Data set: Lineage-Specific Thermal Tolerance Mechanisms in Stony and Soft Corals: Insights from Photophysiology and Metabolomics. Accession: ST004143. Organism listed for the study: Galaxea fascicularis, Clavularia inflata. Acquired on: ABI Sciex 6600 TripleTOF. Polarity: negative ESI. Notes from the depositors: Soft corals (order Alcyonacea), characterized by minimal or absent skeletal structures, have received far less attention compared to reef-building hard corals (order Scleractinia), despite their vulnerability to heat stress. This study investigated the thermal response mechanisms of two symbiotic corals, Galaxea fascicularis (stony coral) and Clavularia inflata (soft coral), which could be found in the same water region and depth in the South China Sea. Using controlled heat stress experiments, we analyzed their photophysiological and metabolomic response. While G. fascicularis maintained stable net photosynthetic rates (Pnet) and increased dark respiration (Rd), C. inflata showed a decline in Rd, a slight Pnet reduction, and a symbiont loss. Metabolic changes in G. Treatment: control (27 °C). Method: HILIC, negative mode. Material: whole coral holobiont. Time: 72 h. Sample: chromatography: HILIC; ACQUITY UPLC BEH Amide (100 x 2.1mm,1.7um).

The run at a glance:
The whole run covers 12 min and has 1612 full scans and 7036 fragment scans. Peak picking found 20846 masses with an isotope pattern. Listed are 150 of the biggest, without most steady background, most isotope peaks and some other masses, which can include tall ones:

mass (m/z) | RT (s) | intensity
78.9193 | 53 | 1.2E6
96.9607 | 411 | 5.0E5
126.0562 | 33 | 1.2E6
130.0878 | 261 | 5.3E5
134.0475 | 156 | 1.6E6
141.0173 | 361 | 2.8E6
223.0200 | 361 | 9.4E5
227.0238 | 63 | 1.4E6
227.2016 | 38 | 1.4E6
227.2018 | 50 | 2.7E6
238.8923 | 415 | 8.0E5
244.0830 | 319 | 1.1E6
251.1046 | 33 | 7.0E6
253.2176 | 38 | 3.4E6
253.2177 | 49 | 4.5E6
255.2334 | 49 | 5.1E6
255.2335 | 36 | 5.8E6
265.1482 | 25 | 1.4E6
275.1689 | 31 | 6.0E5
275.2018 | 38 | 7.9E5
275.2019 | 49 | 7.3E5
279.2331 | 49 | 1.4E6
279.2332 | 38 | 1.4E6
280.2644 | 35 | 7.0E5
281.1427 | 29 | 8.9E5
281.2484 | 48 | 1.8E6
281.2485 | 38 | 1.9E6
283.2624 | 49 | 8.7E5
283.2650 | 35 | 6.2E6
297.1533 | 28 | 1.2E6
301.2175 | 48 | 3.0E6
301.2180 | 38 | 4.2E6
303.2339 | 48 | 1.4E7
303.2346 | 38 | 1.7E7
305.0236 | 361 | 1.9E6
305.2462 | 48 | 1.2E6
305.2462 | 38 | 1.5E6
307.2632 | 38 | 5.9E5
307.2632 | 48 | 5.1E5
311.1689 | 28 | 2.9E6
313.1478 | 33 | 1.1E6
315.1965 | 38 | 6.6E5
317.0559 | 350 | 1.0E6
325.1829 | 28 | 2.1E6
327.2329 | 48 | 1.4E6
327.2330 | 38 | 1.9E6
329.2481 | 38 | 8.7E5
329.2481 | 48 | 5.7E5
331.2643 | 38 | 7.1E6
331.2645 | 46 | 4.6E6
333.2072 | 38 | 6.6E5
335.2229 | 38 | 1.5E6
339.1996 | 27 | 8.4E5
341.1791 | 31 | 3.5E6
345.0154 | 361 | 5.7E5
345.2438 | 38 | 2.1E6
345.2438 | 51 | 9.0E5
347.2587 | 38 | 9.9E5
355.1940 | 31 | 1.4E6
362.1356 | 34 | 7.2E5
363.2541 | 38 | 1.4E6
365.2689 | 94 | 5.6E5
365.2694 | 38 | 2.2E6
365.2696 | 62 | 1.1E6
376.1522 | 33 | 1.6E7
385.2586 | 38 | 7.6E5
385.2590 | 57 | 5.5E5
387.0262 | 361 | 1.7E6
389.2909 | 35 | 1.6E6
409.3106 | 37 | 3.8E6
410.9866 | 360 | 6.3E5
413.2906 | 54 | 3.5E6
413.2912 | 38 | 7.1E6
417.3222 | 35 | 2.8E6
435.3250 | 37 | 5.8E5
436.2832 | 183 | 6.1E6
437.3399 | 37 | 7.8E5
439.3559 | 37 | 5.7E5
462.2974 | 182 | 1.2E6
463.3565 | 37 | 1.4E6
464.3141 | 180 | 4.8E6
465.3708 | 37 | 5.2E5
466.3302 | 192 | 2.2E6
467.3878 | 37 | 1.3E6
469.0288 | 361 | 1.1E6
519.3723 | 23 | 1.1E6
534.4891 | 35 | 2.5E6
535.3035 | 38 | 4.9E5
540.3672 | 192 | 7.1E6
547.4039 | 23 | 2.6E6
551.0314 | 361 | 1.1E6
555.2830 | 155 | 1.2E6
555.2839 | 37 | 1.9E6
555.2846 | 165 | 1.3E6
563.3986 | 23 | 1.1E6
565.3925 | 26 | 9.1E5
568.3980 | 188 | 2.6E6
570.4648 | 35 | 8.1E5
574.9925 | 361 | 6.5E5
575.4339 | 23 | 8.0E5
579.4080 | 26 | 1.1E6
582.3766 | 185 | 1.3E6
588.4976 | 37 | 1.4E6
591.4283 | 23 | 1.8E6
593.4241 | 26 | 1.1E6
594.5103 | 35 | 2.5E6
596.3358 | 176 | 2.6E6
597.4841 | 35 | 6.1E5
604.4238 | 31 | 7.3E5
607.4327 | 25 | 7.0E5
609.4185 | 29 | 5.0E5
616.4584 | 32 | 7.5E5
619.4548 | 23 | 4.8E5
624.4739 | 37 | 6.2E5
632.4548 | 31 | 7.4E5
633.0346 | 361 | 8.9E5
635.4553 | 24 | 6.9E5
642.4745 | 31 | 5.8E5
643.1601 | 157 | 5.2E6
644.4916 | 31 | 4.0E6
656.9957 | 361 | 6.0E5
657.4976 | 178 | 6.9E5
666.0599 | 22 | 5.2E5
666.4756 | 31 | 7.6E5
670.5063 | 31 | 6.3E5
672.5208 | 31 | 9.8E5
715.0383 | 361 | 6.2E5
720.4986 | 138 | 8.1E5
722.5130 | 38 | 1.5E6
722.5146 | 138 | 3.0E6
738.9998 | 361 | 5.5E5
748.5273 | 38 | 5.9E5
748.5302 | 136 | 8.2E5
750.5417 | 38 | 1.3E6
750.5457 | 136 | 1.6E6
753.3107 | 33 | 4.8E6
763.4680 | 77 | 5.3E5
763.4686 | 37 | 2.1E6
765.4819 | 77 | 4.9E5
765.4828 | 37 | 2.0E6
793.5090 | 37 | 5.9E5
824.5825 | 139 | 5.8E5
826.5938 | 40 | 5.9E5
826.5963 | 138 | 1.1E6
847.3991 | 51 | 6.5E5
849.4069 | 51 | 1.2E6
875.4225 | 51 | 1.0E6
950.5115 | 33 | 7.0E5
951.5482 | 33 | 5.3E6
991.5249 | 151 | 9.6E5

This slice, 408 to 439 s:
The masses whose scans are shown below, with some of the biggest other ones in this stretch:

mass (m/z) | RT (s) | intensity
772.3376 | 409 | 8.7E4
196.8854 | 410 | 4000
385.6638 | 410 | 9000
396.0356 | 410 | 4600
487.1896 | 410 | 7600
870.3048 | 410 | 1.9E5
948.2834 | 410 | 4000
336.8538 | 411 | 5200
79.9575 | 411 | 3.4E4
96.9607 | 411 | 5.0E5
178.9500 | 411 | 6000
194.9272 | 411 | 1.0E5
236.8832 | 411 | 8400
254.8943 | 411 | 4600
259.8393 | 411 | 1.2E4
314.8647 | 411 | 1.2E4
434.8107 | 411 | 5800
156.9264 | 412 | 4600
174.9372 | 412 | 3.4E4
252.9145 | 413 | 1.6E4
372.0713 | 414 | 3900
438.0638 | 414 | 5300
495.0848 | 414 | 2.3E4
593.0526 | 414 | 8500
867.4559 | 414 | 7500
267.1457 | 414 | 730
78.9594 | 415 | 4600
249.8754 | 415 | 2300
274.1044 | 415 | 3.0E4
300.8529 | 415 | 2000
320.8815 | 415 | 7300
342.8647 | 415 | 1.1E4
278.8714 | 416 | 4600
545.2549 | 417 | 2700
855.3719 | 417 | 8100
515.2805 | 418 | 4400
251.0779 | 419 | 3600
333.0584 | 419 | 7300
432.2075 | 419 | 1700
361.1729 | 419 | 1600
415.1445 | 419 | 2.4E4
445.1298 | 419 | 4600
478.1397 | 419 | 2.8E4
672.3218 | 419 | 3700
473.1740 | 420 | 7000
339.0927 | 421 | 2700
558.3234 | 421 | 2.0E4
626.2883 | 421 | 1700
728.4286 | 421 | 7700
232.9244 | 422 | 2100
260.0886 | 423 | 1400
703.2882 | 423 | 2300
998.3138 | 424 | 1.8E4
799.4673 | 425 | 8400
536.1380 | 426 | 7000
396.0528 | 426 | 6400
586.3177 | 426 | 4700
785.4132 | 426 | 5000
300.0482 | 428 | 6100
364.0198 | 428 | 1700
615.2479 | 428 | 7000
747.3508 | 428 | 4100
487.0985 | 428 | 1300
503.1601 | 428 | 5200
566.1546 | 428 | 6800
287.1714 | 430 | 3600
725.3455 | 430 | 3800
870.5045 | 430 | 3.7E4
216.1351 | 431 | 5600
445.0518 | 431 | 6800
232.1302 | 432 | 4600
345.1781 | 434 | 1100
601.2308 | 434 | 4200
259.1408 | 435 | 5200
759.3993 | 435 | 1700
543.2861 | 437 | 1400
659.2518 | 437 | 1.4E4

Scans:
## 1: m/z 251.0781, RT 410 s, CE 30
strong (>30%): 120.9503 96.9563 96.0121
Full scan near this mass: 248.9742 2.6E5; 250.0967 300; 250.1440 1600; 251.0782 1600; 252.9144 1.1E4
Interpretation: Ion formula probably C10H11N4O4-. This scan alone may not settle the call. Some main peaks are unassigned, so the spectrum may be mixed.

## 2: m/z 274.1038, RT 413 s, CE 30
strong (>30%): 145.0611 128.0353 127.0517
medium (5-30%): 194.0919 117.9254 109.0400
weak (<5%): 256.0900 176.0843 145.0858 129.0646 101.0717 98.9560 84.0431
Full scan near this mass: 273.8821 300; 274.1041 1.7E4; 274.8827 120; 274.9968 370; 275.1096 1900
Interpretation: Ion formula C10H16N3O6-; adduct and structure open. Estimated probability 1.00. Likely class: Carboxylic acids and derivatives.
Peaks: m/z 109.0400 C5H5N2O- loss of C5H11NO5; m/z 127.0517 C5H7N2O2- loss of C5H9NO4; m/z 128.0353 C5H6NO3- loss of C5H10N2O3; m/z 145.0611 C5H9N2O3- loss of C5H7NO3

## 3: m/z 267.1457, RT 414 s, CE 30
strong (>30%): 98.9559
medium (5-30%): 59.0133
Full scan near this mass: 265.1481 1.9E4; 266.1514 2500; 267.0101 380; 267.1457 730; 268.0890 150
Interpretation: Ion formula probably C12H25O4S-. What was isolated is the M+2 isotope of that ion.

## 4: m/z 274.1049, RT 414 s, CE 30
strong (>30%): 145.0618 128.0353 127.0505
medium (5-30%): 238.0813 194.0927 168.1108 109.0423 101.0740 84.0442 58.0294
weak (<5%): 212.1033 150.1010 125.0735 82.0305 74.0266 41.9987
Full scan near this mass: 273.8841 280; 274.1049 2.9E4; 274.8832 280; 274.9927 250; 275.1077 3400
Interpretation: Ion formula C10H16N3O6-; adduct and structure open. Estimated probability 1.00. Likely class: Carboxylic acids and derivatives.
Peaks: m/z 41.9987 CNO-; m/z 58.0294 C2H4NO-; m/z 82.0305 C4H4NO- loss of C6H12N2O5; m/z 127.0505 C5H7N2O2- loss of C5H9NO4; m/z 128.0353 C5H6NO3- loss of C5H10N2O3; m/z 145.0618 C5H9N2O3- loss of C5H7NO3; m/z 194.0927 C9H12N3O2- loss of CH4O4; m/z 212.1033 C9H14N3O3- loss of CH2O3

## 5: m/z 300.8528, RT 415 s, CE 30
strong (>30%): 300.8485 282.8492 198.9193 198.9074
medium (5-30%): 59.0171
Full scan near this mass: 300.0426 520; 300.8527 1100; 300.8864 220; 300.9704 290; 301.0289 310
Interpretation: Reads as inorganic or metal-containing ion. Estimated probability 0.80.

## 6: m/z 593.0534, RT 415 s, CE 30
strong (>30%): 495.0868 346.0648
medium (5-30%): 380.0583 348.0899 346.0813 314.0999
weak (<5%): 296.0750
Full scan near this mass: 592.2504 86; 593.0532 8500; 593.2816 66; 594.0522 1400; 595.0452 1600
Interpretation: Best formula C15H24N4O17P2 as [M-H]-; not identified further.
Peaks: m/z 346.0648 C8H17N3O10P-

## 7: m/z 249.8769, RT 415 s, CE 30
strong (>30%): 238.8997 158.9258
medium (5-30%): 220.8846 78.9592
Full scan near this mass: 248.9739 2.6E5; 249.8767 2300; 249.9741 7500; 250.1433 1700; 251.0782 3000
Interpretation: Reads as inorganic or metal-containing ion. Estimated probability 0.80. The spectrum may be mixed.

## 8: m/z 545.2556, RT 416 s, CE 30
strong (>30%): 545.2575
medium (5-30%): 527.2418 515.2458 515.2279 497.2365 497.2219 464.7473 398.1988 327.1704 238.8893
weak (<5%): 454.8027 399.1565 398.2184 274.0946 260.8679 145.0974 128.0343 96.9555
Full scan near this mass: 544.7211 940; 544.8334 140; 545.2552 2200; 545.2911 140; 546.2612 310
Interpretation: Level 4: C24H32F2N10O3 | [M-H]-.
Peaks: m/z 145.0974 C6H13N2O2-; m/z 274.0946 C12H12N5O3-; m/z 398.2184 C21H28N5O3- loss of C3H3F2N5; m/z 497.2365 C23H27F2N10O- loss of CH4O2; m/z 515.2458 C23H29F2N10O2- loss of CH2O; m/z 527.2418 C24H29F2N10O2- loss of H2O; m/z 545.2575 C24H31F2N10O3- precursor

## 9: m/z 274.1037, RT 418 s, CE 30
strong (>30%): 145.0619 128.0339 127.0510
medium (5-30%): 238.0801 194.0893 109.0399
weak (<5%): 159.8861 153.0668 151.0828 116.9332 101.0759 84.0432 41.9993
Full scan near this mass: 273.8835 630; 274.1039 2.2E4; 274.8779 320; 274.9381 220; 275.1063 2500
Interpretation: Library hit: Glu-Gln; C10H17N3O6; [M-H]-; C(N)(=O)CCC(NC(=O)C(N)CCC(=O)O)C(=O)O. Ambiguous: gamma-Glutamylglutamine (NC(=O)CCC(NC(=O)CCC(N)C(=O)O)C(=O)O) fits too. Compound class: Carboxylic acids and derivatives.
Peaks: m/z 109.0399 C5H5N2O- loss of C5H11NO5; m/z 127.0510 C5H7N2O2- loss of C5H9NO4; m/z 145.0619 C5H9N2O3- loss of C5H7NO3

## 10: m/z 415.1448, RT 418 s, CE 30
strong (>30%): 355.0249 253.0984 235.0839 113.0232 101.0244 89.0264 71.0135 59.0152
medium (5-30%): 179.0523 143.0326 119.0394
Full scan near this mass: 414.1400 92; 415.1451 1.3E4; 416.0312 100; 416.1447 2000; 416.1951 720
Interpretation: Fragments with one fitting formula: 101.0244 C4H5O3-, 71.0135 C3H3O2-.

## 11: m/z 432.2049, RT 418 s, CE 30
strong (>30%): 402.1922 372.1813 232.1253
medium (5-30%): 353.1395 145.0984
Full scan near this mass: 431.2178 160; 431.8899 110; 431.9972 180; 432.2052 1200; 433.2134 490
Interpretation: Fragments with one fitting formula: 145.0984 C6H13N2O2-. Candidate ion formulas, none certain: C24H26N5O3- 0.08.

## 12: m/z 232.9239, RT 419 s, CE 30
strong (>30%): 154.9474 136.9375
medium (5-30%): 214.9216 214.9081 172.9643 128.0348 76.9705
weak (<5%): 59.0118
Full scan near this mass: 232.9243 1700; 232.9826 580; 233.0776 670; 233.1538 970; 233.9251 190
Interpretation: Reads as inorganic or metal-containing ion. Estimated probability 0.80. The spectrum may be mixed.

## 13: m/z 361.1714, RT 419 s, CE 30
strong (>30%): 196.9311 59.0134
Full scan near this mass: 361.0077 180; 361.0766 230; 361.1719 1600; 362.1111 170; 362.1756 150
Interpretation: Ion formula probably C14H25N4O7-. This scan alone may not settle the call. Estimated probability 0.87.
Peaks: m/z 59.0134 C2H3O2-

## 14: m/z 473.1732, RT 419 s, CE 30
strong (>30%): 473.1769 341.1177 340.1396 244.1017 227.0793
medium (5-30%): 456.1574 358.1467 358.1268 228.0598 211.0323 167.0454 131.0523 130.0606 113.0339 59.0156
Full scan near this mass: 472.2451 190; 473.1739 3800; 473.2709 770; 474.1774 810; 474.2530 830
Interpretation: C16H25N8O9-; most likely C16H26N8O9 as [M-H]-. No structure assigned. This scan alone may not settle the call. Estimated probability 0.91.
Peaks: m/z 167.0454 C7H7N2O3-; m/z 358.1467 C12H20N7O6- loss of C4H5NO3; m/z 473.1769 C16H25N8O9- precursor
Chance of each structure for C16H26N8O9 [M-H]-: NCC(=O)NCC(=O)NC(CC(N)=O)C(=O)NC(CC(N)=O)C(=O)NC(CC(N)=O)C(=O)O: 0.07; NC(=O)CC(N)C(=O)NC(CC(N)=O)C(=O)NC(CC(N)=O)C(=O)NC(CC(N)=O)C(=O)O (in silico): 0.05; NC(=O)CC(N)C(=O)NCC(=O)NCC(=O)NC(CC(N)=O)C(=O)NC(CC(N)=O)C(=O)O: 0.05; NCC(=O)NCC(=O)NCC(=O)NCC(=O)NCC(=O)NCC(=O)NCC(=O)NCC(=O)O: 0.04; NCC(=O)NCC(=O)NCC(=O)NCC(=O)NC(CC(N)=O)C(=O)NC(CC(N)=O)C(=O)O: 0.03; something else: 0.76

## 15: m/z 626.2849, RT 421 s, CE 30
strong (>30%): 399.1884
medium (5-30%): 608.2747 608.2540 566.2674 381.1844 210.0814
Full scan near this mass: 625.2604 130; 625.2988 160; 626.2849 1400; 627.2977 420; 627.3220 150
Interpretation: Ion formula probably C36H40N3O7-. Estimated probability 0.51.
Peaks: m/z 399.1884 C29H23N2-; m/z 566.2674 C34H36N3O5- loss of C2H4O2; m/z 608.2540 C36H36N2O7-•; m/z 608.2747 C36H38N3O6- loss of H2O
Chance of each structure for C36H41N3O7 [M-H]-: COC1C(O)C(COCc2ccc3ccccc3c2)OC(OCc2ccc(-c3ccccc3)cc2)C1NC(=O)CCCNC(N)=O: 0.26; something else: 0.74

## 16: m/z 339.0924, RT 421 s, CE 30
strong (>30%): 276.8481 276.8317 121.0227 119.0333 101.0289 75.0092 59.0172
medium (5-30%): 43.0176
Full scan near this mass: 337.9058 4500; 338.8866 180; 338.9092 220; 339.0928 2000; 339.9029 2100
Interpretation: Ion formula probably C12H19O11-. Some main peaks are unassigned, so the spectrum may be mixed.

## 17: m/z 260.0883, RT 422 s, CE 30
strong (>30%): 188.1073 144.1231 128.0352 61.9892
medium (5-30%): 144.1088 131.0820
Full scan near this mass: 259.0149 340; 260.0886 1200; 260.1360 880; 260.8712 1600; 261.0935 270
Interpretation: Ion formula probably C9H14N3O6-. This scan alone may not settle the call. Some main peaks are unassigned, so the spectrum may be mixed. The spectrum may be mixed.

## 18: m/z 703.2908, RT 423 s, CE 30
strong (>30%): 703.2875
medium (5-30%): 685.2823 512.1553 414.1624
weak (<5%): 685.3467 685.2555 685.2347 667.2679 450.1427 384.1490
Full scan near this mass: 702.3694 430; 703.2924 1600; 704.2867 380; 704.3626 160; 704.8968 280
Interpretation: Precursor loses H2O to 685.2823, 2 H2O to 667.2679.

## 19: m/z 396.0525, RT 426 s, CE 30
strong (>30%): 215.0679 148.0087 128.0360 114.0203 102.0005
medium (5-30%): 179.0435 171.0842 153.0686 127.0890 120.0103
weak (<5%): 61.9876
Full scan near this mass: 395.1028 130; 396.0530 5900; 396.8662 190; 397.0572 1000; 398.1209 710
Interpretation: C12H18N3O8S2-; most likely C12H19N3O8S2 as [M-H]-. No structure assigned. Estimated probability 0.95. Likely class: Carboxylic acids and derivatives.
Peaks: m/z 114.0203 C4H4NO3-; m/z 128.0360 C5H6NO3-; m/z 171.0842 C9H15OS-
Chance of each structure for C12H19N3O8S2 [M-H]-: NC(CCC(=O)NC(CSSCC(NC=O)C(=O)O)C(=O)O)C(=O)O (in silico): 0.16; something else: 0.84

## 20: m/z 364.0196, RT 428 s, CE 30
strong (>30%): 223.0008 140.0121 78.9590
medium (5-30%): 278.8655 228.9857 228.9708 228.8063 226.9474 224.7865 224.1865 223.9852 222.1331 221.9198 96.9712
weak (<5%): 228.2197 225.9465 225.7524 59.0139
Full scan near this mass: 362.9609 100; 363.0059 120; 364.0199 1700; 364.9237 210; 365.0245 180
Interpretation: Precursor loses C2H8NO4P to 223.0008. Candidate ion formulas, none certain: C8H16NO11P2- 0.26.

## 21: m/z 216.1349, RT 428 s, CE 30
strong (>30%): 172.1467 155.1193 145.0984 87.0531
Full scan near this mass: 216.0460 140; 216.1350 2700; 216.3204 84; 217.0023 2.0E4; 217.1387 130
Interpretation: C9H18N3O3-; most likely C9H19N3O3 as [M-H]-. No structure assigned. Estimated probability 0.99. Likely class: Carboxylic acids and derivatives.
Peaks: m/z 145.0984 C6H13N2O2- loss of C3H5NO; m/z 155.1193 C8H15N2O- loss of CH3NO2
Chance of each structure for C9H19N3O3 [M-H]-: Ala-Lys, CC(N)C(=O)NC(CCCCN)C(=O)O: 0.48; something else: 0.52

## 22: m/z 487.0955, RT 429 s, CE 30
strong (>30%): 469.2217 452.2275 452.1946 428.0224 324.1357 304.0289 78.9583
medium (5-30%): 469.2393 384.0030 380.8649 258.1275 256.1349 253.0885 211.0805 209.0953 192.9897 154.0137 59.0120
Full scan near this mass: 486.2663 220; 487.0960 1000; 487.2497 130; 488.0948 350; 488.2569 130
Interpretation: Precursor loses C3H9N to 428.0224. Fragments with one fitting formula: 154.0137 C6H4NO4-.

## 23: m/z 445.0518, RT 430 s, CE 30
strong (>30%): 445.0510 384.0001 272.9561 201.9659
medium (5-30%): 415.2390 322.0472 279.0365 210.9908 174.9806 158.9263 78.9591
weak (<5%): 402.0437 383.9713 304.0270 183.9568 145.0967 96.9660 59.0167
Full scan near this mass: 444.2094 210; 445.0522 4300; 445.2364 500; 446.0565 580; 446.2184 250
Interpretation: Putatively Cdp-ethanolamine (C11H20N4O11P2, [M-H]-): NCCOP(=O)(O)OP(=O)(O)OCC1OC(n2ccc(N)nc2=O)C(O)C1O. (Pyrimidine nucleotides).
Peaks: m/z 78.9591 O3P- metaphosphate; m/z 183.9568 C2H4NO5P2-; m/z 201.9659 C4HN3O5P-; m/z 272.9561 C5H7O9P2- loss of C6H12N4O2; m/z 384.0001 C9H12N3O10P2- from *P(=O)(O)OP(=O)(O)OCC1OC(n2ccc(N)nc2=O)C(O)C1O; m/z 445.0510 C11H19N4O11P2- precursor

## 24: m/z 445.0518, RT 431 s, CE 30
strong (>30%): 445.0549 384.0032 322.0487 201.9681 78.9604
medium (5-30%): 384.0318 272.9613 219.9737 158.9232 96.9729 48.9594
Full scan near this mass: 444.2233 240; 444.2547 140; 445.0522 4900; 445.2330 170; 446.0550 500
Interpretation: Cdp-ethanolamine, C11H20N4O11P2, [M-H]-, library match (level 2). SMILES NCCOP(=O)(O)OP(=O)(O)OCC1OC(n2ccc(N)nc2=O)C(O)C1O. (Nucleosides, nucleotides, and analogues / Pyrimidine nucleotides).
Peaks: m/z 201.9681 C2H6NO6P2-; m/z 322.0487 C10H16N2O6P2-•; m/z 445.0549 C11H19N4O11P2- precursor

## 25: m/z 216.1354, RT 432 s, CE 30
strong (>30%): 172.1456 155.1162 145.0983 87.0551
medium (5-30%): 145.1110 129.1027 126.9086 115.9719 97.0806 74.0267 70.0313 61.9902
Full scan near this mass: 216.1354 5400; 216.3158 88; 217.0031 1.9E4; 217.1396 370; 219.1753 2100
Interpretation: Ion formula probably C9H18N3O3-. This scan alone may not settle the call. Estimated probability 0.72.
Peaks: m/z 129.1027 C6H13N2O- loss of C3H5NO2; m/z 145.0983 C6H13N2O2- loss of C3H5NO; m/z 172.1456 C8H18N3O- loss of CO2

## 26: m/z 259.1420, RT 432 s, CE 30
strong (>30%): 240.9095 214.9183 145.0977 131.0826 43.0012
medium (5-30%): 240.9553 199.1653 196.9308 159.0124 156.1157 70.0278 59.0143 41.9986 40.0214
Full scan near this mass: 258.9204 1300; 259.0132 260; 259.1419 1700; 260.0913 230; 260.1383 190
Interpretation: Fragments with one fitting formula: 145.0977 C6H13N2O2-, 131.0826 C5H11N2O2-, 59.0143 C2H3O2-. The spectrum may be mixed.

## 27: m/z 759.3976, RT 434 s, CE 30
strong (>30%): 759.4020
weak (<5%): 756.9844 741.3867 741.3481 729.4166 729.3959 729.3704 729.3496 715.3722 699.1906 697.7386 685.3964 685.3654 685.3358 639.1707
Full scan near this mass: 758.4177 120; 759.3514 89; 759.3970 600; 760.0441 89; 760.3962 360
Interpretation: Precursor loses H2O to 741.3867, C2H2O3 to 685.3964. Candidate ion formulas, none certain: C43H53F2N4O6- 0.34; C42H55N4O9- 0.11.

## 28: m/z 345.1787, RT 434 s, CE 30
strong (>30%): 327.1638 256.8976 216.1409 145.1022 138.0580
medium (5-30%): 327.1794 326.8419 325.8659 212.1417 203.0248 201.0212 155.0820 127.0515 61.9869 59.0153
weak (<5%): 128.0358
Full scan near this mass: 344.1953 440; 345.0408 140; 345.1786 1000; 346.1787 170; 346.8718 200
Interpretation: Ion formula probably C14H25N4O6-. Some main peaks are unassigned, so the spectrum may be mixed.

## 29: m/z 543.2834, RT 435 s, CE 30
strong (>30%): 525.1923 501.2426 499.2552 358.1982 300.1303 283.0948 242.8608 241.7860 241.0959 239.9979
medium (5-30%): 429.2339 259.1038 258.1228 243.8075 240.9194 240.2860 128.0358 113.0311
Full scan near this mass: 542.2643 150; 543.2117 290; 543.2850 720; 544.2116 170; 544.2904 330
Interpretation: Fragments with one fitting formula: 128.0358 C5H6NO3-.

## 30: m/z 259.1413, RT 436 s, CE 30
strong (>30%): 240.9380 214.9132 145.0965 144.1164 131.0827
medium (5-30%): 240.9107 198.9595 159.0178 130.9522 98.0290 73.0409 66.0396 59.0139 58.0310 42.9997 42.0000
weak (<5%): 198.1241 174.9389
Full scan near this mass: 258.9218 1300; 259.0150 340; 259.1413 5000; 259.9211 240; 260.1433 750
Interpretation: Fragments with one fitting formula: 131.0827 C5H11N2O2-, 73.0409 C2H5N2O-, 59.0139 C2H3O2-.

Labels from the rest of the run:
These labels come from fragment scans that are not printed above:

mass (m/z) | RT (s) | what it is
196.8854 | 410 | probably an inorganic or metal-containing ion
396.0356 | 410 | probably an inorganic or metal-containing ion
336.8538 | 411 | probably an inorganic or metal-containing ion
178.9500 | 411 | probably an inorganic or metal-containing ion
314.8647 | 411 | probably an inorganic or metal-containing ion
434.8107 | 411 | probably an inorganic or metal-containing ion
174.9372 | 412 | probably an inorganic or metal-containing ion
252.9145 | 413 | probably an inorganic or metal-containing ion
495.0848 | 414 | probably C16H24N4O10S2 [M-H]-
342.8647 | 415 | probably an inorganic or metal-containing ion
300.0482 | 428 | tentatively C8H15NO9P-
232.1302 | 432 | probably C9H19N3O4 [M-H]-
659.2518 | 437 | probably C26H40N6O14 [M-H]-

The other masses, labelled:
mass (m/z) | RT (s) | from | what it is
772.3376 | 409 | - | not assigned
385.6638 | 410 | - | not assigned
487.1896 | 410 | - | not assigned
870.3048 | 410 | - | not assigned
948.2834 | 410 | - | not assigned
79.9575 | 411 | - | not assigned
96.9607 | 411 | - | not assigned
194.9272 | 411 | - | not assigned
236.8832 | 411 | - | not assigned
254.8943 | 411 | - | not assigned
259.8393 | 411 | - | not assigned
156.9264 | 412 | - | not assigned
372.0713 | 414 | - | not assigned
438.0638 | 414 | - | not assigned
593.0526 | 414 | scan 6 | probably C15H24N4O17P2 [M-H]-
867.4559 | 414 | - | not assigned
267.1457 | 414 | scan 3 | perhaps an isotope peak of C12H25O4S-
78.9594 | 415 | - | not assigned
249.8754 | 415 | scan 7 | probably an inorganic or metal-containing ion
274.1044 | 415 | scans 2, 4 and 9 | putatively Glu-Gln or an isomer, C10H17N3O6 [M-H]-
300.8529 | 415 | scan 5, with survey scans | probably an isotope peak of 298.8578
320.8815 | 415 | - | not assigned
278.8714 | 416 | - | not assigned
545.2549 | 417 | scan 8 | probably C24H32F2N10O3 [M-H]-
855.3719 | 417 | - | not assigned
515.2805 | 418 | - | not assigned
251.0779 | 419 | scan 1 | tentatively C10H11N4O4- (the spectrum may be mixed)
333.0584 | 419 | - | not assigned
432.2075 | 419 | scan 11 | not assigned
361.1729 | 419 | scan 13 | tentatively C14H25N4O7-
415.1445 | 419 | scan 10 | not assigned
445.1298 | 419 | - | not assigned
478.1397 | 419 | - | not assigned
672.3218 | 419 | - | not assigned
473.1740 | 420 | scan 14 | probably C16H26N8O9 [M-H]-
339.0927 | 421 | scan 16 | tentatively C12H19O11- (the spectrum may be mixed)
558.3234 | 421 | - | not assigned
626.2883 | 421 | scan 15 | tentatively C36H40N3O7-
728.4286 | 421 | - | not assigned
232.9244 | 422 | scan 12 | probably an inorganic or metal-containing ion
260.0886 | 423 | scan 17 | tentatively C9H14N3O6- (the spectrum may be mixed)
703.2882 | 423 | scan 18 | not assigned
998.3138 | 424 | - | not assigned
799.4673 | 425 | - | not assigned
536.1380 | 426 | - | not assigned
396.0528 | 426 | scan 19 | probably C12H19N3O8S2 [M-H]-
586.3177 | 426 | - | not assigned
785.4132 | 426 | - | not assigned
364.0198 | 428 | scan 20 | not assigned
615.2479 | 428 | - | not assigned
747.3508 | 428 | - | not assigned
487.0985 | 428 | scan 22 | not assigned
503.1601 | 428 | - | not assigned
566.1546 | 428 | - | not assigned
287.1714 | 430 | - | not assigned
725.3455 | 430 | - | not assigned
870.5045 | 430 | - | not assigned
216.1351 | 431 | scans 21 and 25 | probably C9H19N3O3 [M-H]-
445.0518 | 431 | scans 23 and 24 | putatively Cdp-ethanolamine, C11H20N4O11P2 [M-H]-
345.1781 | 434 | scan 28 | tentatively C14H25N4O6- (the spectrum may be mixed)
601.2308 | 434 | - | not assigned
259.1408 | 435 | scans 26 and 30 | not assigned
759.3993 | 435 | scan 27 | not assigned
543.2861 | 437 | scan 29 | not assigned